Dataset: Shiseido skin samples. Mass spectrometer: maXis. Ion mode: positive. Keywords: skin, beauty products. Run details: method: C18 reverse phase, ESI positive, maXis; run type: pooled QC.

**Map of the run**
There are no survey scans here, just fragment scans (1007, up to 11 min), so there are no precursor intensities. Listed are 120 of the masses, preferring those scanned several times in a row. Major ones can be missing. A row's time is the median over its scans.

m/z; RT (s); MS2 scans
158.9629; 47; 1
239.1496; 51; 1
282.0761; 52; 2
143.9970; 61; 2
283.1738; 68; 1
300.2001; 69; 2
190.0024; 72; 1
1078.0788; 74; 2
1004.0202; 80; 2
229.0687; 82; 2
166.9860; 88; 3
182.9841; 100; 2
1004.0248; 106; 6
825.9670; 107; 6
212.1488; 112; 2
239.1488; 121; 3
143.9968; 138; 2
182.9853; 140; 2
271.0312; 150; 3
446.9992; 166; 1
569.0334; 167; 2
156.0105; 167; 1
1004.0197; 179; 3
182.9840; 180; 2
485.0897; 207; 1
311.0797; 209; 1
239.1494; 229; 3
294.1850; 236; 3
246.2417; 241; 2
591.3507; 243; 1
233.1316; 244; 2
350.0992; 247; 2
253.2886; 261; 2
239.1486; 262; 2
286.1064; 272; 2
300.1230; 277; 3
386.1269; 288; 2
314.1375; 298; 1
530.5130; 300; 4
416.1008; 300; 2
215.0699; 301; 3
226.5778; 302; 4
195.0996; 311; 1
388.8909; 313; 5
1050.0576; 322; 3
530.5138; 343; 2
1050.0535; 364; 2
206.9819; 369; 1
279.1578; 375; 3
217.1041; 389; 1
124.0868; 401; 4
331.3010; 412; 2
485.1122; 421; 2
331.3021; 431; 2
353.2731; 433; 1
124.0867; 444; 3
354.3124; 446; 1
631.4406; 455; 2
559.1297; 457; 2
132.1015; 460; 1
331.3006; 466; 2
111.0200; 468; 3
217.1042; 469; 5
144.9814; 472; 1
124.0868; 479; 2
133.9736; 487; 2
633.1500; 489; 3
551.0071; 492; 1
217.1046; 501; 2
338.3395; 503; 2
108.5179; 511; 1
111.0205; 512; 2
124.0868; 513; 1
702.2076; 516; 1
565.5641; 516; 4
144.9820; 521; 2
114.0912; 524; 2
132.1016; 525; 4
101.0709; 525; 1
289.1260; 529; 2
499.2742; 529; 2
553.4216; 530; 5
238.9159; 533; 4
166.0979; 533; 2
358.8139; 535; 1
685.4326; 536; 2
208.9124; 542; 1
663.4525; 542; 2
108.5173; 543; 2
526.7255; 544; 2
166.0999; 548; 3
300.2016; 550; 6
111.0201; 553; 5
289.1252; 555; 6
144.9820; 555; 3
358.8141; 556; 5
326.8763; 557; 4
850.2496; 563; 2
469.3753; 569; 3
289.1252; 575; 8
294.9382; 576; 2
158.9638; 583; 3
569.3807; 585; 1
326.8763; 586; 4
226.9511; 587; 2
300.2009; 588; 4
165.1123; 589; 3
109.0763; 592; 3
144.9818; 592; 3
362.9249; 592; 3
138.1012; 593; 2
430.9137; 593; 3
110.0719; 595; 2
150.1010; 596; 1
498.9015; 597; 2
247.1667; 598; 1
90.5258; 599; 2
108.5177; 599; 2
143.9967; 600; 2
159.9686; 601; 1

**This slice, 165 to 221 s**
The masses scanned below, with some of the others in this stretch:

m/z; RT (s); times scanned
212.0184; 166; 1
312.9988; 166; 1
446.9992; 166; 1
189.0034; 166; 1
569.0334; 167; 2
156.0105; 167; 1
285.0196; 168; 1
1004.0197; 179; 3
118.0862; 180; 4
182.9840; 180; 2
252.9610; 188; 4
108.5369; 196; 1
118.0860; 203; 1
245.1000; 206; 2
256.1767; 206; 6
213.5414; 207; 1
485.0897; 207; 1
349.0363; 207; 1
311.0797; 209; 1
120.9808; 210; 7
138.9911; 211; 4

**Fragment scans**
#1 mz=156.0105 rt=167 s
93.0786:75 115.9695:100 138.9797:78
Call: Best ion formula, uncertain: C6H6NO2S+. Possibly formed in the source. Some main peaks are unassigned, so the spectrum may be mixed.

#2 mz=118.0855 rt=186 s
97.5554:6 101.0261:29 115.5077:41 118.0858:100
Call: Best ion formula, uncertain: C5H12NO2+. This scan alone may not settle the call.

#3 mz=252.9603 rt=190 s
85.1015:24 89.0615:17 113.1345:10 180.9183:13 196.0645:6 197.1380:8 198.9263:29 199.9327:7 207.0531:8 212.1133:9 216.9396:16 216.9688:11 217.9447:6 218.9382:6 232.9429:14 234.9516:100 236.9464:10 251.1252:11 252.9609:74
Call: Likely inorganic or metal-containing ion. This scan alone may not settle the call.

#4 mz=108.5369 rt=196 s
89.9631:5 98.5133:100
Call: Likely inorganic or metal-containing ion. This scan alone may not settle the call.

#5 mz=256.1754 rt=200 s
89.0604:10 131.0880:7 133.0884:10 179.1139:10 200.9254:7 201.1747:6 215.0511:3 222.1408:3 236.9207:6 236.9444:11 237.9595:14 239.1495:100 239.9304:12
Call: Precursor loses NH3 to 239.1495.

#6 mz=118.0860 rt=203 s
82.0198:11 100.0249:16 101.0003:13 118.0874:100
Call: Best ion formula, uncertain: C5H12NO2+.

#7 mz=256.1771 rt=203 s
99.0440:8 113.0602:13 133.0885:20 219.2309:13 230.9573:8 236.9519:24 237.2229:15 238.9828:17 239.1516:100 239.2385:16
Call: Precursor loses NH3 to 239.1516.

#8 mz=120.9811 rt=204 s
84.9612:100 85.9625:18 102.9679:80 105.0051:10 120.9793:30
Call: Likely inorganic or metal-containing ion. This scan alone may not settle the call.

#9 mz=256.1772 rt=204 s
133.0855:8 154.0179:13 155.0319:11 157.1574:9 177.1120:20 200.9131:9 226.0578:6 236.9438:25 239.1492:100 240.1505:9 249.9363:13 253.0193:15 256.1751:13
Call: Precursor loses NH3 to 239.1492.

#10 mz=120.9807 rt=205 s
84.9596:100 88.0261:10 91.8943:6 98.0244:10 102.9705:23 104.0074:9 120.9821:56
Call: Likely inorganic or metal-containing ion. This scan alone may not settle the call.

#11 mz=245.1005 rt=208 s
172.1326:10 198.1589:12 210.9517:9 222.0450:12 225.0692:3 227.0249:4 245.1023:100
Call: Best ion formula, uncertain: C12H13N4O2+. Possibly formed in the source.

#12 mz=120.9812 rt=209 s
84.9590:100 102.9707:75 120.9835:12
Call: Likely inorganic or metal-containing ion. This scan alone may not settle the call.

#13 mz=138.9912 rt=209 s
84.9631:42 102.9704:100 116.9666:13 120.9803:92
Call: Reads as calcium adduct ion (CaCH7O5+).

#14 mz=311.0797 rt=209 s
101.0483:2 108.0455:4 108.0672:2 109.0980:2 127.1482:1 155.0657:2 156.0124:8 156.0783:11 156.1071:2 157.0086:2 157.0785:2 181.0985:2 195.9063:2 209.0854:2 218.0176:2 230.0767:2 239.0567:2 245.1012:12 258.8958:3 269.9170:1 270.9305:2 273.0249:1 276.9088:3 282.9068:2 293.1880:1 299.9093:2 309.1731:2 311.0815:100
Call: [M+H]+ of C12H14N4O4S; best candidate, uncertain: Sulfadimethoxine, COc1cc(NS(=O)(=O)c2ccc(N)cc2)nc(OC)n1. Likely class: Benzene and substituted derivatives.
Assigned peaks:
- 108.0455: C6H6NO+
- 108.0672: C3H10NO3+
- 155.0657: C7H11N2S+ (C5H4N2O4 lost)
- 156.0124: C6H6NO2S+ (C6H9N3O2 lost)
- 157.0086: C5H5N2O2S+ (C7H10N2O2 lost)
- 181.0985: C9H13N2O2+ (C3H2N2O2S lost)
- 209.0854: C9H13N4S+ (C3H2O4 lost)
- 239.0567: C12H7N4O2+
- 245.1012: C12H13N4O2+ (H2O2S lost)
- 311.0815: precursor
Candidates for C12H14N4O4S [M+H]+, with the chance of each:
- 0.56 Sulfadimethoxine, COc1cc(NS(=O)(=O)c2ccc(N)cc2)nc(OC)n1
- 0.18 Sulfadoxine, COc1ncnc(NS(=O)(=O)c2ccc(N)cc2)c1OC
- 0.10 sulphamoprine, COc1cc(OC)nc(NS(=O)(=O)c2ccc(N)cc2)n1
- 0.16 other

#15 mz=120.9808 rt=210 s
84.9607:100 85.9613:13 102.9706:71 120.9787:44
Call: Likely inorganic or metal-containing ion. This scan alone may not settle the call.

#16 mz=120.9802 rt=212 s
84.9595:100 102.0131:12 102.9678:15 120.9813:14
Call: Likely inorganic or metal-containing ion. This scan alone may not settle the call.

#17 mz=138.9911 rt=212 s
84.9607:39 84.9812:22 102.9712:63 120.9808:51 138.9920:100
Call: Reads as calcium adduct ion (CaCH7O5+).

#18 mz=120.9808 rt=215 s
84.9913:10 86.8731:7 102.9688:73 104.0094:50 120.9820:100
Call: Likely inorganic or metal-containing ion. This scan alone may not settle the call.

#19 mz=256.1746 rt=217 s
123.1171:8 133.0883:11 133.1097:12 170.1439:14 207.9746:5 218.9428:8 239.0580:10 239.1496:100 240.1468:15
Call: Precursor loses NH3 to 239.1496.

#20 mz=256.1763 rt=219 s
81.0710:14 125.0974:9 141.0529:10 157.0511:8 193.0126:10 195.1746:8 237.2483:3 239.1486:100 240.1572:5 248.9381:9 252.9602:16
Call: Precursor loses NH3 to 239.1486. Fragments with one fitting formula: 81.0710 C6H9+.

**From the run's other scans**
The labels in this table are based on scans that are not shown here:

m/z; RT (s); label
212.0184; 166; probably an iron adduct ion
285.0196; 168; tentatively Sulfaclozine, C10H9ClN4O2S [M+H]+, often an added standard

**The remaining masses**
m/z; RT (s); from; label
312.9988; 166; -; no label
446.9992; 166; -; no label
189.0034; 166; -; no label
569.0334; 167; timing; probably [2M+H]+ of the molecule that gives 285.0196 (tentatively Sulfaclozine), often an added standard
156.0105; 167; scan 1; tentatively C6H6NO2S+ (the spectrum may be mixed)
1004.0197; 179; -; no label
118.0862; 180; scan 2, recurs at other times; tentatively C5H12NO2+ (perhaps background, or a peak's tail)
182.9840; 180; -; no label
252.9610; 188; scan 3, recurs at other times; probably an inorganic or metal-containing ion (perhaps background, or a peak's tail)
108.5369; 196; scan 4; probably an inorganic or metal-containing ion
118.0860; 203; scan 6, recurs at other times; tentatively C5H12NO2+ (perhaps background, or a peak's tail)
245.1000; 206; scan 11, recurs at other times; tentatively C12H13N4O2+ (perhaps background, or a peak's tail)
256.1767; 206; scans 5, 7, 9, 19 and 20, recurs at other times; no label (perhaps background, or a peak's tail)
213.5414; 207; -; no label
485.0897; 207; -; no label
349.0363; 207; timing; probably [M+K]+ of the molecule that gives 311.0797 (tentatively Sulfadimethoxine), often an added standard
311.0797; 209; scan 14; tentatively Sulfadimethoxine, C12H14N4O4S [M+H]+, often an added standard
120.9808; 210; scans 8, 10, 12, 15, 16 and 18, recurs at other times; probably an inorganic or metal-containing ion (perhaps background, or a peak's tail)
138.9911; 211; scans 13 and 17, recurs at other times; probably a calcium adduct ion (perhaps background, or a peak's tail)

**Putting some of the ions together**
- At 168 s, 2 masses probably come from one molecule, tentatively Sulfaclozine (C10H9ClN4O2S), often an added standard: 285.0196 [M+H]+ and 569.0334 [2M+H]+.
- At 209 s, 2 masses probably come from one molecule, tentatively Sulfadimethoxine (C12H14N4O4S), often an added standard: 311.0797 [M+H]+ and 349.0363 [M+K]+.